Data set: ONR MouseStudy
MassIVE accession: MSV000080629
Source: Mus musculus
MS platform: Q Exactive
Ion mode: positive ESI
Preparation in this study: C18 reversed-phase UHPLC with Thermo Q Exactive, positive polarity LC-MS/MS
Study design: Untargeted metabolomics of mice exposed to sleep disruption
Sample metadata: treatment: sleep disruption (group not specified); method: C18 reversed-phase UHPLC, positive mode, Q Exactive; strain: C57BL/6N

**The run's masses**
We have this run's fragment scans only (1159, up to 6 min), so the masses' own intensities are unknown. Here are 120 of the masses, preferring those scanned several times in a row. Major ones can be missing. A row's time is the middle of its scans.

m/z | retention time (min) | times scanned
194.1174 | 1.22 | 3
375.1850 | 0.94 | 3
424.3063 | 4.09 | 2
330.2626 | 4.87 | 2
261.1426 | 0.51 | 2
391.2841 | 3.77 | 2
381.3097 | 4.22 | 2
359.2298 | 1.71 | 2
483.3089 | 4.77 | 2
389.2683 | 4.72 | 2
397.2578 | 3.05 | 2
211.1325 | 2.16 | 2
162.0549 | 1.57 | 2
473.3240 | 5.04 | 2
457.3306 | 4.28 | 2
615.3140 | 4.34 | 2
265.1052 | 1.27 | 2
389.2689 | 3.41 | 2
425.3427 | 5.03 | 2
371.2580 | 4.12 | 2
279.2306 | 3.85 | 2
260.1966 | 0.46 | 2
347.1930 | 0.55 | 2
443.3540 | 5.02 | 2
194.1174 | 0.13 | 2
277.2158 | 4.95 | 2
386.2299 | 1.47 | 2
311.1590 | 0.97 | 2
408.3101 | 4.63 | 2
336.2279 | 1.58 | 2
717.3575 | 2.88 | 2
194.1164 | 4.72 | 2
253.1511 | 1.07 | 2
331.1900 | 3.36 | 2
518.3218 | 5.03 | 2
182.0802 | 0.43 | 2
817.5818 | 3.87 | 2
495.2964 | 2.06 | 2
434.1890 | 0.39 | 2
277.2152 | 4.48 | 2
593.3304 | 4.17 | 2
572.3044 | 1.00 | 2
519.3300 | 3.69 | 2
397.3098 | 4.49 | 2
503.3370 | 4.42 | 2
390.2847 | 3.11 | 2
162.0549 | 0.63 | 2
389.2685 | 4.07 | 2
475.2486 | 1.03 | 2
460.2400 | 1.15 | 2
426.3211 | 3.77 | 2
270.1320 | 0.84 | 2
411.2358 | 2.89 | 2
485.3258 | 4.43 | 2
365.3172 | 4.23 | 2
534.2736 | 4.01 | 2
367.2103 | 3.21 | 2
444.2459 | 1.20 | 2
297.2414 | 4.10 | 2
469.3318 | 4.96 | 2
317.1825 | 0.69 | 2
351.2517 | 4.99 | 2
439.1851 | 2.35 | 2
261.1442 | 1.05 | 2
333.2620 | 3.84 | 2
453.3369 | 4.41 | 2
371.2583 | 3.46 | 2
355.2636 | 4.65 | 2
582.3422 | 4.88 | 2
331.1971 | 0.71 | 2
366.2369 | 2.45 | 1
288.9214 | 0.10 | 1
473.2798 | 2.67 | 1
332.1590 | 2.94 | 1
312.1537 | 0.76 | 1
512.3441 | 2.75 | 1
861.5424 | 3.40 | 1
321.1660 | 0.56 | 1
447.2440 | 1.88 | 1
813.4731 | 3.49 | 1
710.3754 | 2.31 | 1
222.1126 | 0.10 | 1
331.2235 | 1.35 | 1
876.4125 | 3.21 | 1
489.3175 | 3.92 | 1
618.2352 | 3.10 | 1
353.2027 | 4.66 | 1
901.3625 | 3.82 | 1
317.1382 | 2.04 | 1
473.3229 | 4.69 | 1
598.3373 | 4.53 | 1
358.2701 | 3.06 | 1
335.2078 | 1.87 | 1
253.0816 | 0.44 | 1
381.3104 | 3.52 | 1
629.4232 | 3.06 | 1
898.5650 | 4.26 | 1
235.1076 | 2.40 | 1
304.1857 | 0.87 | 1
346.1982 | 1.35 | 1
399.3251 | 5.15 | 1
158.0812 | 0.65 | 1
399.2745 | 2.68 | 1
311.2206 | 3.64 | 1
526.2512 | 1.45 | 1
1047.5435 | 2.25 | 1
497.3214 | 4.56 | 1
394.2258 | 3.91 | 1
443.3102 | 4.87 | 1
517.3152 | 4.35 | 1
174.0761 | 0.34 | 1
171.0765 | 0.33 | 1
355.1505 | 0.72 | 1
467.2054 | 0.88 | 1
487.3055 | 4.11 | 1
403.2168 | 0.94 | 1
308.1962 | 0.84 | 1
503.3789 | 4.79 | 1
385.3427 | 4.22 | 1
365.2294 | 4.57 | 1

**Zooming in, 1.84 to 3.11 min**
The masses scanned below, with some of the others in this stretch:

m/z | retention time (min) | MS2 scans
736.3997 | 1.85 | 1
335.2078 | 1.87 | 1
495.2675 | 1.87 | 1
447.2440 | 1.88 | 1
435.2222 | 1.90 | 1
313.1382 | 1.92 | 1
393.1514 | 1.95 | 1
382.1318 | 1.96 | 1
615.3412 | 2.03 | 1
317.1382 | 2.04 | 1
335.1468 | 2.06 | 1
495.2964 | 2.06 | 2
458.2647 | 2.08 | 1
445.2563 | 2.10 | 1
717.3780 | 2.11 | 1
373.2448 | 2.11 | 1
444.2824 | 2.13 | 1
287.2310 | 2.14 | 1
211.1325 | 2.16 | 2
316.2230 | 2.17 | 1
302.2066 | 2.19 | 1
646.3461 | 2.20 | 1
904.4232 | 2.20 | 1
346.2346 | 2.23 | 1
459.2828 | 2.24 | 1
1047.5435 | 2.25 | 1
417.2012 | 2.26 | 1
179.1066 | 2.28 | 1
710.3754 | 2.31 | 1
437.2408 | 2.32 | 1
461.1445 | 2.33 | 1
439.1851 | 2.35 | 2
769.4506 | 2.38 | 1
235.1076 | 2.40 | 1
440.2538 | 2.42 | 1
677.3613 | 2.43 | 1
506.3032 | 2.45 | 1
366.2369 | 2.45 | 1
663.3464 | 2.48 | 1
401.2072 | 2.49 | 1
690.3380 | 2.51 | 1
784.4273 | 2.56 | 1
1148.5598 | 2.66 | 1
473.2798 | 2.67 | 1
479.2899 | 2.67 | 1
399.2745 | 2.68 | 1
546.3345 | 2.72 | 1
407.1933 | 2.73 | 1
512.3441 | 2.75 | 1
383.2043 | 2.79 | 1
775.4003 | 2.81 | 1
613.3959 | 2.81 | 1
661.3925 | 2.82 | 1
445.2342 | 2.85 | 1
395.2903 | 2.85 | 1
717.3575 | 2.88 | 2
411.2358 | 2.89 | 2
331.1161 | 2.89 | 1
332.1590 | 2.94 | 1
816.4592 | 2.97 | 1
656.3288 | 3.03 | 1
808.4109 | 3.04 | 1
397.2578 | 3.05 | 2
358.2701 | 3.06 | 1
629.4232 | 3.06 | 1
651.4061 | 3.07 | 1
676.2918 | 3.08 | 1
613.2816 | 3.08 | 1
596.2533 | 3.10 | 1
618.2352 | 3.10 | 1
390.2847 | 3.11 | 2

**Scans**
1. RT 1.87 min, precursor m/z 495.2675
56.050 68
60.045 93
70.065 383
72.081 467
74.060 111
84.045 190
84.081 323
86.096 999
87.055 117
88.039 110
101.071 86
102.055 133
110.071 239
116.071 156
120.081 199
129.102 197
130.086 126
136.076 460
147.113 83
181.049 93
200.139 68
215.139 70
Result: By mass alone: 136.076 C8H10NO+, 129.102 C6H13N2O+, 120.081 C8H10N+, 116.071 C5H10NO2+, 102.055 C4H8NO2+, 101.071 C4H9N2O+, 88.039 C3H6NO2+, 87.055 C3H7N2O+, 86.096 C5H12N+, 84.081 C5H10N+, 84.045 C4H6NO+, 74.060 C3H8NO+, 72.081 C4H10N+, 70.065 C4H8N+, 60.045 C2H6NO+, 56.050 C3H6N+. No formula scored well. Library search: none.

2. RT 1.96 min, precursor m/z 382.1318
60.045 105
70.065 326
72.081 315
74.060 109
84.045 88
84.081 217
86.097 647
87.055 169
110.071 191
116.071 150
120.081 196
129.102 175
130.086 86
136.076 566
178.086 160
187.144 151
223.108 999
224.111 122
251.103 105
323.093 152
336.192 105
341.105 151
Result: By mass alone: 120.081 C8H10N+, 116.071 C5H10NO2+, 110.071 C5H8N3+, 87.055 C3H7N2O+, 86.097 C5H12N+, 84.081 C5H10N+, 84.045 C4H6NO+, 74.060 C3H8NO+, 72.081 C4H10N+, 70.065 C4H8N+, 60.045 C2H6NO+. Formula candidates: C21H21ClN3O2+ 0.15. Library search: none.

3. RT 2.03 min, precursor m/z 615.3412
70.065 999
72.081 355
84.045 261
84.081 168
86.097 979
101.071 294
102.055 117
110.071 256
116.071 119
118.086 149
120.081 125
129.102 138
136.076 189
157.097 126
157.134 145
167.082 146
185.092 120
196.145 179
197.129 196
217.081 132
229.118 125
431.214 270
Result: By mass alone: 167.082 C8H11N2O2+, 157.134 C8H17N2O+, 120.081 C8H10N+, 118.086 C5H12NO2+, 116.071 C5H10NO2+, 102.055 C4H8NO2+, 101.071 C4H9N2O+, 86.097 C5H12N+, 84.081 C5H10N+, 84.045 C4H6NO+, 72.081 C4H10N+, 70.065 C4H8N+. No formula scored well. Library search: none.

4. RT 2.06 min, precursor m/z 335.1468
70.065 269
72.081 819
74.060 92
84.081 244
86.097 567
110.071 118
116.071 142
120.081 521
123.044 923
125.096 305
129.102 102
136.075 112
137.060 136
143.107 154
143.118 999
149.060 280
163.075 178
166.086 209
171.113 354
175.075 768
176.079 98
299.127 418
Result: Mass differences fit 2 H2O to 299.127. By mass alone: 143.107 C8H15O2+, 125.096 C8H13O+, 120.081 C8H10N+, 116.071 C5H10NO2+, 86.097 C5H12N+, 84.081 C5H10N+, 74.060 C3H8NO+, 72.081 C4H10N+, 70.065 C4H8N+. No formula scored well. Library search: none.

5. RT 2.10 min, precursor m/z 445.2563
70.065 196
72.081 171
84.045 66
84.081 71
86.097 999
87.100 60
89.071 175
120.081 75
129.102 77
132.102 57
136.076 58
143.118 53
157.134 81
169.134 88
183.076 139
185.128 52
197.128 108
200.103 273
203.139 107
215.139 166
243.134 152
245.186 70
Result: By mass alone: 169.134 C9H17N2O+, 157.134 C8H17N2O+, 136.076 C8H10NO+, 132.102 C6H14NO2+, 120.081 C8H10N+, 89.071 C3H9N2O+, 86.097 C5H12N+, 84.081 C5H10N+, 84.045 C4H6NO+, 72.081 C4H10N+, 70.065 C4H8N+. No formula scored well. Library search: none.

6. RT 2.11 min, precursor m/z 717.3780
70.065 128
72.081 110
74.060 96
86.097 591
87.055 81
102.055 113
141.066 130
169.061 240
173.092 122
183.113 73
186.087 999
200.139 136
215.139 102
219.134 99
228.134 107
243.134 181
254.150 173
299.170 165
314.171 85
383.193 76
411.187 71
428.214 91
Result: By mass alone: 173.092 C7H13N2O3+, 169.061 C7H9N2O3+, 141.066 C6H9N2O2+, 102.055 C4H8NO2+, 87.055 C3H7N2O+, 86.097 C5H12N+, 74.060 C3H8NO+, 72.081 C4H10N+, 70.065 C4H8N+. No formula scored well. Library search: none.

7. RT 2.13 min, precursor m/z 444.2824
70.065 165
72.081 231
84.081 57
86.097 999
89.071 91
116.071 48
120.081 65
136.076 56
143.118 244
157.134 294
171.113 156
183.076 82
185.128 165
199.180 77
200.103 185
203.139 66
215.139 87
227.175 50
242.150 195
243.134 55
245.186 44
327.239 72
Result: Tentative composition C20H38N5O6+. Confidence 0.65.
Peaks: 70.065 = C4H8N+; 72.081 = C4H10N+; 84.081 = C5H10N+; 86.097 = C5H12N+; 89.071 = C3H9N2O+; 116.071 = C5H10NO2+; 120.081 = C8H10N+; 136.076 = C8H10NO+; 143.118 = C7H15N2O+; 157.134 = C8H17N2O+; 171.113 = C8H15N2O2+; 183.076 = C8H11N2O3+; 185.128 = C9H17N2O2+; 199.180 = C11H23N2O+; 200.103 = C8H14N3O3+; 203.139 = C9H19N2O3+; 215.139 = C10H19N2O3+; 227.175 = C12H23N2O2+; 242.150 = C11H20N3O3+; 243.134 = C11H19N2O4+; 245.186 = C12H25N2O3+; 327.239 = C16H31N4O3+

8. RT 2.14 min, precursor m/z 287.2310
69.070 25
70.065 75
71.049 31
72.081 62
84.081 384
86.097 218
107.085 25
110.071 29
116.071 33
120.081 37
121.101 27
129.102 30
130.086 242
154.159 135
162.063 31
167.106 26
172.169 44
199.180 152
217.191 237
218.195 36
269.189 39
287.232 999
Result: C15H31N2O3+; most likely C15H30N2O3 as [M+H]+. No structure assigned. Confidence 0.81. Class: Carboxylic acids and derivatives.
Peaks: 69.070 = C5H9+; 70.065 = C4H8N+; 71.049 = C4H7O+; 72.081 = C4H10N+; 84.081 = C5H10N+; 86.097 = C5H12N+; 107.085 = C8H11+; 116.071 = C5H10NO2+; 120.081 = C8H10N+; 121.101 = C9H13+; 129.102 = C6H13N2O+; 130.086 = C6H12NO2+; 154.159 = C10H20N+; 172.169 = C10H22NO+; 199.180 = C11H23N2O+ (loss of C4H8O2); 217.191 = C11H25N2O2+ (loss of C4H6O); 287.232 = precursor

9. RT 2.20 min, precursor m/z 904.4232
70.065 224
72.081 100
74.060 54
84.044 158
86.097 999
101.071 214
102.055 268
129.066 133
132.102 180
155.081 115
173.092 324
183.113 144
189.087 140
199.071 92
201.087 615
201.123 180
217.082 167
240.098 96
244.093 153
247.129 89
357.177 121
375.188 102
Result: By mass alone: 173.092 C7H13N2O3+, 132.102 C6H14NO2+, 129.066 C5H9N2O2+, 102.055 C4H8NO2+, 101.071 C4H9N2O+, 86.097 C5H12N+, 84.044 C4H6NO+, 74.060 C3H8NO+, 72.081 C4H10N+, 70.065 C4H8N+. No formula scored well. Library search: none.

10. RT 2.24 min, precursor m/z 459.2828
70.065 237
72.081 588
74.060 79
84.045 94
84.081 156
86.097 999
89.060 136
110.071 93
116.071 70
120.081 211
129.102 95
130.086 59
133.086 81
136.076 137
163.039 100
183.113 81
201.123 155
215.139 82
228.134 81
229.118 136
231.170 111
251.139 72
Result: Tentative composition C21H39N4O7+. Confidence 0.70.
Peaks: 70.065 = C4H8N+; 72.081 = C4H10N+; 74.060 = C3H8NO+; 84.045 = C4H6NO+; 84.081 = C5H10N+; 86.097 = C5H12N+; 89.060 = C4H9O2+; 110.071 = C5H8N3+; 116.071 = C5H10NO2+; 120.081 = C8H10N+; 129.102 = C6H13N2O+; 130.086 = C6H12NO2+; 133.086 = C6H13O3+; 136.076 = C8H10NO+; 163.039 = C9H7O3+; 183.113 = C9H15N2O2+; 201.123 = C9H17N2O3+; 215.139 = C10H19N2O3+; 228.134 = C10H18N3O3+; 229.118 = C10H17N2O4+; 231.170 = C11H23N2O3+; 251.139 = C13H19N2O3+

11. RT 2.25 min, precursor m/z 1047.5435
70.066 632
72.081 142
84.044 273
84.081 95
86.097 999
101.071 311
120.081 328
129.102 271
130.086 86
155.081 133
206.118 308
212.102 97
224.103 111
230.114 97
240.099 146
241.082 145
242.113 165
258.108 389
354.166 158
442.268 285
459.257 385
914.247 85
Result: C47H75N12O15+; most likely C47H74N12O15 as [M+H]+. No structure assigned. Confidence 0.85. Class: Polypeptides.
Peaks: 70.066 = C4H8N+; 72.081 = C4H10N+; 84.044 = C4H6NO+; 84.081 = C5H10N+; 86.097 = C5H12N+; 101.071 = C4H9N2O+; 120.081 = C8H10N+; 129.102 = C6H13N2O+; 130.086 = C6H12NO2+; 155.081 = C7H11N2O2+; 206.118 = C12H16NO2+; 212.102 = C9H14N3O3+; 224.103 = C10H14N3O3+; 242.113 = C10H16N3O4+; 258.108 = C10H16N3O5+

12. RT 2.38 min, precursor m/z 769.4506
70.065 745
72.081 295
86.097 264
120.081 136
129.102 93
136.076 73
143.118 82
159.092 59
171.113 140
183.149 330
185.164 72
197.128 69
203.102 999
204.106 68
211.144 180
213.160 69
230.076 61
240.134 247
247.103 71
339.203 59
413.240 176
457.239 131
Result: C35H61N8O11+; most likely C35H60N8O11 as [M+H]+. No structure assigned. Confidence 0.90. Class: Polypeptides.
Peaks: 70.065 = C4H8N+; 72.081 = C4H10N+; 86.097 = C5H12N+; 120.081 = C8H10N+; 129.102 = C6H13N2O+; 136.076 = C8H10NO+; 143.118 = C7H15N2O+; 159.092 = C10H11N2+; 171.113 = C8H15N2O2+; 183.149 = C10H19N2O+; 185.164 = C10H21N2O+; 197.128 = C10H17N2O2+; 203.102 = C8H15N2O4+; 211.144 = C11H19N2O2+; 213.160 = C11H21N2O2+; 230.076 = C8H12N3O5+; 240.134 = C11H18N3O3+; 247.103 = C8H15N4O5+

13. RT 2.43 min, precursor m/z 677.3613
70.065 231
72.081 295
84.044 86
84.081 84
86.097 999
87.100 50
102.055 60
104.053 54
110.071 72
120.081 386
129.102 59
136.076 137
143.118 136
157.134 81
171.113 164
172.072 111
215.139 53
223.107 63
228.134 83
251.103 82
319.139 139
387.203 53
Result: By mass alone: 157.134 C8H17N2O+, 143.118 C7H15N2O+, 120.081 C8H10N+, 102.055 C4H8NO2+, 86.097 C5H12N+, 84.081 C5H10N+, 84.044 C4H6NO+, 72.081 C4H10N+, 70.065 C4H8N+. No formula scored well. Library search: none.

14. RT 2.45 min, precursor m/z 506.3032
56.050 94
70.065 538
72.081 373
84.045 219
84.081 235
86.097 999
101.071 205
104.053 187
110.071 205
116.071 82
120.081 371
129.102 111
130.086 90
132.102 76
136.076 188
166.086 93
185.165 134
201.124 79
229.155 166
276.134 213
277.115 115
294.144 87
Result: By mass alone: 136.076 C8H10NO+, 132.102 C6H14NO2+, 130.086 C6H12NO2+, 129.102 C6H13N2O+, 120.081 C8H10N+, 116.071 C5H10NO2+, 101.071 C4H9N2O+, 86.097 C5H12N+, 84.081 C5H10N+, 84.045 C4H6NO+, 72.081 C4H10N+, 70.065 C4H8N+, 56.050 C3H6N+. Formula candidates: C27H44N3O4S+ 0.17. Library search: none.

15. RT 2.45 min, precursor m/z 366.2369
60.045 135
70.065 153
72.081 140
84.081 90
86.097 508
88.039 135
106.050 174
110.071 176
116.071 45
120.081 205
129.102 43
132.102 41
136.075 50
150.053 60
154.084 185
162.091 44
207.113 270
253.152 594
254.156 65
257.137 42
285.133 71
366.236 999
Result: C17H33N3NaO4+; most likely C17H33N3O4 as [M+Na]+. No structure assigned. Confidence 0.74.
Peaks: 60.045 = C2H6NO+; 70.065 = C4H8N+; 72.081 = C4H10N+; 84.081 = C5H10N+; 86.097 = C5H12N+; 88.039 = C3H6NO2+; 106.050 = C3H8NO3+; 110.071 = C5H8N3+; 116.071 = C5H10NO2+; 120.081 = C8H10N+; 129.102 = C6H13N2O+; 132.102 = C6H14NO2+; 136.075 = C8H10NO+; 150.053 = C6H9NNaO2+; 154.084 = C6H13NNaO2+; 162.091 = C10H12NO+; 253.152 = C11H22N2NaO3+; 366.236 = precursor

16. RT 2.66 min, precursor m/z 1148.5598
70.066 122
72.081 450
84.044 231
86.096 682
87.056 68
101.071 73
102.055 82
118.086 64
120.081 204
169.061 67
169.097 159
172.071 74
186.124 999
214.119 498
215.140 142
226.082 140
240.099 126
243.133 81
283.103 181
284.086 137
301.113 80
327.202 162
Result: By mass alone: 172.071 C6H10N3O3+, 169.061 C7H9N2O3+, 120.081 C8H10N+, 118.086 C5H12NO2+, 102.055 C4H8NO2+, 101.071 C4H9N2O+, 87.056 C3H7N2O+, 86.096 C5H12N+, 84.044 C4H6NO+, 72.081 C4H10N+, 70.066 C4H8N+. No formula scored well. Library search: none.

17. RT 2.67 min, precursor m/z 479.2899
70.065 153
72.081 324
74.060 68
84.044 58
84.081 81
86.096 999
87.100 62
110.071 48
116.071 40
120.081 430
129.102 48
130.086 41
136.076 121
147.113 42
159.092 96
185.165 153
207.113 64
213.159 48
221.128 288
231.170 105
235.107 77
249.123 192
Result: Formula candidates: C29H39N2O4+ 0.51. The first would be C29H38N2O4 as [M+H]+. Under C29H39N2O4+: fragments: 249.123 C13H17N2O3+, 235.107 C12H15N2O3+, 231.170 C11H23N2O3+, 221.128 C12H17N2O2+, 213.159 C11H21N2O2+, 207.113 C11H15N2O2+, 185.165 C10H21N2O+, 159.092 C10H11N2+, 147.113 C6H15N2O2+, 136.076 C8H10NO+, 130.086 C6H12NO2+, 129.102 C6H13N2O+, 120.081 C8H10N+, 116.071 C5H10NO2+, 86.096 C5H12N+, 84.081 C5H10N+, 84.044 C4H6NO+, 74.060 C3H8NO+, 72.081 C4H10N+, 70.065 C4H8N+. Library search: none.

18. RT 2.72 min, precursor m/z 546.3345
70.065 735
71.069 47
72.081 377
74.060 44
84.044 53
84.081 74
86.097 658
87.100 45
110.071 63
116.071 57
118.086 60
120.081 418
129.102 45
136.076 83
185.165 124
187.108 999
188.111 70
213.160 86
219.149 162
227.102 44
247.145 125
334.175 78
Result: By mass alone: 136.076 C8H10NO+, 120.081 C8H10N+, 118.086 C5H12NO2+, 116.071 C5H10NO2+, 110.071 C5H8N3+, 86.097 C5H12N+, 84.081 C5H10N+, 84.044 C4H6NO+, 72.081 C4H10N+, 70.065 C4H8N+. Formula candidates: C30H48N3O4S+ 0.09. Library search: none.

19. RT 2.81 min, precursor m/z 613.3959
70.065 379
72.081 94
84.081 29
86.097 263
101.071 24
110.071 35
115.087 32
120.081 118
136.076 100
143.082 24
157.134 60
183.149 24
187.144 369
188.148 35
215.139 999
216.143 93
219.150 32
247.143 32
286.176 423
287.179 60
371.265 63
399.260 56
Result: [M+H]+ of C29H52N6O8; a weak lead is CCC(C)C(NC(=O)C(N)C(C)O)C(=O)NC(CC(C)C)C(=O)NC(C)C(=O)N1CCCC1C(=O)NC(C(=O)O)C(C)C or something close to it. Confidence 0.52.
Peaks: 70.065 = C4H8N+; 72.081 = C4H10N+; 86.097 = C5H12N+; 120.081 = C8H10N+; 136.076 = C8H10NO+; 157.134 = C8H17N2O+; 187.144 = C9H19N2O2+; 215.139 = C10H19N2O3+; 286.176 = C13H24N3O4+; 371.265 = C18H35N4O4+; 399.260 = C19H35N4O5+

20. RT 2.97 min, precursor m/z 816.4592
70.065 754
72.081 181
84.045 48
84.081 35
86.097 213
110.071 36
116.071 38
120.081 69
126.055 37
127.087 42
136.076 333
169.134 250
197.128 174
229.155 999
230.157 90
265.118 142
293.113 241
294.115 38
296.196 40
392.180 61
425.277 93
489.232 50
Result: By mass alone: 169.134 C9H17N2O+, 136.076 C8H10NO+, 120.081 C8H10N+, 86.097 C5H12N+, 72.081 C4H10N+, 70.065 C4H8N+. No formula scored well. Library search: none.

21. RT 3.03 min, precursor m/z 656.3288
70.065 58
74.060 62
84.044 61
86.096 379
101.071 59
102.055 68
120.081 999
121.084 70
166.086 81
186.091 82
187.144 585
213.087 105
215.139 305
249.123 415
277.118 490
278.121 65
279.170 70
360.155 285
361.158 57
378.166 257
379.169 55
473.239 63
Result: C33H46N5O9+; most likely C33H45N5O9 as [M+H]+. No structure assigned. Confidence 1.00. Class: Carboxylic acids and derivatives.
Possible structures for C33H45N5O9 [M+H]+ (probability): CCC(C)C(NC(=O)C(NC(=O)C(CCC(=O)O)NC(=O)C(N)Cc1ccccc1)C(C)O)C(=O)NC(Cc1ccccc1)C(=O)O (in silico): 7%; CC(C)CC(NC(=O)C(NC(=O)C(CCC(=O)O)NC(=O)C(N)Cc1ccccc1)C(C)O)C(=O)NC(Cc1ccccc1)C(=O)O (in silico): 6%; other: 87%
Peaks: 70.065 = C4H8N+; 74.060 = C3H8NO+; 84.044 = C4H6NO+; 86.096 = C5H12N+; 101.071 = C4H9N2O+; 102.055 = C4H8NO2+; 120.081 = C8H10N+; 166.086 = C9H12NO2+; 186.091 = C12H12NO+; 187.144 = C9H19N2O2+; 213.087 = C9H13N2O4+; 215.139 = C10H19N2O3+; 249.123 = C13H17N2O3+; 277.118 = C14H17N2O4+; 279.170 = C15H23N2O3+; 360.155 = C18H22N3O5+; 378.166 = C18H24N3O6+; 473.239 = C24H33N4O6+

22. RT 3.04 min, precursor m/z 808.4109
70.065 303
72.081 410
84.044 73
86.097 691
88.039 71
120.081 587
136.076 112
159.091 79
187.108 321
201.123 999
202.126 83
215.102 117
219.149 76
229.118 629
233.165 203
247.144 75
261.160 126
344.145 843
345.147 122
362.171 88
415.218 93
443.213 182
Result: C37H58N7O13+; most likely C37H57N7O13 as [M+H]+. No structure assigned. Confidence 0.99. Class: Polypeptides.
Peaks: 70.065 = C4H8N+; 72.081 = C4H10N+; 84.044 = C4H6NO+; 86.097 = C5H12N+; 88.039 = C3H6NO2+; 120.081 = C8H10N+; 136.076 = C8H10NO+; 159.091 = C10H11N2+; 187.108 = C8H15N2O3+; 201.123 = C9H17N2O3+; 215.102 = C9H15N2O4+; 219.149 = C13H19N2O+; 229.118 = C10H17N2O4+; 233.165 = C14H21N2O+; 247.144 = C14H19N2O2+; 261.160 = C15H21N2O2+

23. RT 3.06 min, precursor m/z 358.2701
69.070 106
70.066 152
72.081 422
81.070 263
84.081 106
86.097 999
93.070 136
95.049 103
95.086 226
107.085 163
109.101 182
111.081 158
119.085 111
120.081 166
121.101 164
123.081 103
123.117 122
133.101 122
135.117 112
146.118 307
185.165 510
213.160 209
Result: C18H36N3O4+; most likely C18H35N3O4 as [M+H]+. No structure assigned. Confidence 0.84. Class: Polypeptides. This scan alone may not settle the call.
Peaks: 69.070 = C5H9+; 70.066 = C4H8N+; 72.081 = C4H10N+; 81.070 = C6H9+; 84.081 = C5H10N+; 86.097 = C5H12N+; 93.070 = C7H9+; 95.049 = C6H7O+; 95.086 = C7H11+; 107.085 = C8H11+; 109.101 = C8H13+; 111.081 = C7H11O+; 119.085 = C9H11+; 120.081 = C8H10N+; 121.101 = C9H13+; 123.081 = C8H11O+; 123.117 = C9H15+; 133.101 = C10H13+; 135.117 = C10H15+; 146.118 = C7H16NO2+; 185.165 = C10H21N2O+; 213.160 = C11H21N2O2+

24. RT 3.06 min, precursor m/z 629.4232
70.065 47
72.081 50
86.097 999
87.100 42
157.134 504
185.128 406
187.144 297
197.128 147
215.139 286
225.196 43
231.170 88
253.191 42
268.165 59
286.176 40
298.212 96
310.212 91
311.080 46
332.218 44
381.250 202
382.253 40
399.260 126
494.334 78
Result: C30H57N6O8+; most likely C30H56N6O8 as [M+H]+. No structure assigned. Confidence 0.98.
Peaks: 70.065 = C4H8N+; 72.081 = C4H10N+; 86.097 = C5H12N+; 157.134 = C8H17N2O+; 185.128 = C9H17N2O2+; 187.144 = C9H19N2O2+; 197.128 = C10H17N2O2+; 215.139 = C10H19N2O3+; 225.196 = C13H25N2O+; 231.170 = C11H23N2O3+; 253.191 = C14H25N2O2+; 268.165 = C13H22N3O3+; 286.176 = C13H24N3O4+; 298.212 = C15H28N3O3+; 310.212 = C16H28N3O3+; 332.218 = C15H30N3O5+; 399.260 = C19H35N4O5+; 494.334 = C25H44N5O5+

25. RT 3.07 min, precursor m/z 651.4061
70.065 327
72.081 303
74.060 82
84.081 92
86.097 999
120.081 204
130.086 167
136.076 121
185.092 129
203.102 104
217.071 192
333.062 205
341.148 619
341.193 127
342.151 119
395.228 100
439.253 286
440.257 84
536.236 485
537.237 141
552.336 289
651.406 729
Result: Comes out with scan 24, and the two masses fit one molecule, C30H56N6O8, as [M+H]+ there and [M+Na]+ here. That would make the ion C30H56N6NaO8+.
Peaks: 70.065 = C4H8N+; 72.081 = C4H10N+; 74.060 = C3H8NO+; 84.081 = C5H10N+; 86.097 = C5H12N+; 120.081 = C8H10N+; 130.086 = C6H12NO2+; 136.076 = C8H10NO+; 185.092 = C8H13N2O3+; 651.406 = precursor

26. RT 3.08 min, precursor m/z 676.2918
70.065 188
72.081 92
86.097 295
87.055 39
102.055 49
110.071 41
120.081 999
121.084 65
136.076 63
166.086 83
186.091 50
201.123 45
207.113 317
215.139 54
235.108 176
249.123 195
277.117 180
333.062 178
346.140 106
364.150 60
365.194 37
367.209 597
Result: By mass alone: 120.081 C8H10N+, 86.097 C5H12N+, 72.081 C4H10N+, 70.065 C4H8N+. No formula scored well. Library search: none.

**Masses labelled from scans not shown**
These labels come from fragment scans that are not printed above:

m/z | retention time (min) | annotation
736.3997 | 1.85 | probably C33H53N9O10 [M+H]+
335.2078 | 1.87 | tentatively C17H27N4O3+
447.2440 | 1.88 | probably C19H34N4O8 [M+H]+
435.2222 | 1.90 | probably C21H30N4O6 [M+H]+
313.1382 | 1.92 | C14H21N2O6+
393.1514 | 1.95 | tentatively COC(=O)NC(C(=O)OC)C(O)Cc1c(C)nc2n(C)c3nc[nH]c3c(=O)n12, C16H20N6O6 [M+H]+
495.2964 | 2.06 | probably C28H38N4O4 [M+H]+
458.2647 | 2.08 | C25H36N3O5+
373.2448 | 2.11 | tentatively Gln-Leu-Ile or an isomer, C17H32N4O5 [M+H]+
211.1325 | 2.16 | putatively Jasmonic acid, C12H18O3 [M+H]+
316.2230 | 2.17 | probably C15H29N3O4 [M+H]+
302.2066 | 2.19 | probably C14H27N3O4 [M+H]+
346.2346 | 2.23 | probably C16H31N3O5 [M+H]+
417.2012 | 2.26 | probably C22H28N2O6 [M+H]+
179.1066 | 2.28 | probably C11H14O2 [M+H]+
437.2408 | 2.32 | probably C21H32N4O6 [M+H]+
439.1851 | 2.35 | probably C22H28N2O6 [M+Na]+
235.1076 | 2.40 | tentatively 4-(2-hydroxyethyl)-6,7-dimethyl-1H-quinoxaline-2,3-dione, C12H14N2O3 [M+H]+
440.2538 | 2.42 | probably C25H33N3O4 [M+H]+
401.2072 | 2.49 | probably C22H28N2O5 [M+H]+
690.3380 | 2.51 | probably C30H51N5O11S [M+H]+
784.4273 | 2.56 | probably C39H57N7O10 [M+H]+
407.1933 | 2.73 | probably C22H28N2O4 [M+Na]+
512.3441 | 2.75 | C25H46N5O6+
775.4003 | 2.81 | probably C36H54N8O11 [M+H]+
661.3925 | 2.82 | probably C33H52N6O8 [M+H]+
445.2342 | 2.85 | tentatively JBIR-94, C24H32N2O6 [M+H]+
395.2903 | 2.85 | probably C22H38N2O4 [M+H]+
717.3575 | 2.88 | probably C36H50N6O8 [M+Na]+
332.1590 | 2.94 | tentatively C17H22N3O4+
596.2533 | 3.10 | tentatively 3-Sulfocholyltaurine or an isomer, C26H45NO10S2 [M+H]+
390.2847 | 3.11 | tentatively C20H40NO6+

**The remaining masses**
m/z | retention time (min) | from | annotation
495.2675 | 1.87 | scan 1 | unlabelled
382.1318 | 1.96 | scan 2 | unlabelled
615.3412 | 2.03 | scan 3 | unlabelled
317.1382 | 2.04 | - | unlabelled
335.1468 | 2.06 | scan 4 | unlabelled
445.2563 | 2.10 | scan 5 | unlabelled
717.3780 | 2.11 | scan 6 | unlabelled
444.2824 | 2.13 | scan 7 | tentatively C20H38N5O6+
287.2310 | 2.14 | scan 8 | probably C15H30N2O3 [M+H]+
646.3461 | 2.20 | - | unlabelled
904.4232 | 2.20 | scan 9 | unlabelled
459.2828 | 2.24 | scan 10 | tentatively C21H39N4O7+
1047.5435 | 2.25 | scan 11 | probably C47H74N12O15 [M+H]+
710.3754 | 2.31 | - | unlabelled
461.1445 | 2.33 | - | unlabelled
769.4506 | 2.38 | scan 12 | probably C35H60N8O11 [M+H]+
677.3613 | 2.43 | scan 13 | unlabelled
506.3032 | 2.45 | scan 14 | unlabelled
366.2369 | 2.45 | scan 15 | probably C17H33N3O4 [M+Na]+
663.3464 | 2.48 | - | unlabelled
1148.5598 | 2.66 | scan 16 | unlabelled
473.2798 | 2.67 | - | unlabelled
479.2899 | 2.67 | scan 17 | unlabelled
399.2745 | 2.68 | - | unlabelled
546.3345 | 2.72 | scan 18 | unlabelled
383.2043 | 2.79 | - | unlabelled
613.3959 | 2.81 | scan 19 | tentatively CCC(C)C(NC(=O)C(N)C(C)O)C(=O)NC(CC(C)C)C(=O)NC(C)C(=O)N1CCCC1C(=O)NC(C(=O)O)C(C)C or an isomer, C29H52N6O8 [M+H]+
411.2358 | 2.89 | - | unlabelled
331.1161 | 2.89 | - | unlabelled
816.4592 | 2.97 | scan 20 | unlabelled
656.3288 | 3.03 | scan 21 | probably C33H45N5O9 [M+H]+
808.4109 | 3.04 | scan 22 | probably C37H57N7O13 [M+H]+
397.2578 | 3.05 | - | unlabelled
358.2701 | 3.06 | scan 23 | probably C18H35N3O4 [M+H]+
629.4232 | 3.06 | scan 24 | probably C30H56N6O8 [M+H]+
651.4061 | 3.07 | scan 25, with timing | probably [M+Na]+ of the molecule that gives 629.4232 (C30H56N6O8)
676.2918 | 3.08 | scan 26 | unlabelled
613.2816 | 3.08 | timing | probably [M+NH4]+ of the molecule that gives 596.2533 (tentatively 3-Sulfocholyltaurine or an isomer)
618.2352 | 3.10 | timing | probably [M+Na]+ of the molecule that gives 596.2533 (tentatively 3-Sulfocholyltaurine or an isomer)

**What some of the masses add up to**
- At 3.06 min, 2 masses probably come from one molecule, C30H56N6O8: 629.4232 [M+H]+ and 651.4061 [M+Na]+.
- At 3.10 min, 3 masses probably come from one molecule, tentatively 3-Sulfocholyltaurine or an isomer (C26H45NO10S2): 596.2533 [M+H]+, 618.2352 [M+Na]+ and 613.2816 [M+NH4]+.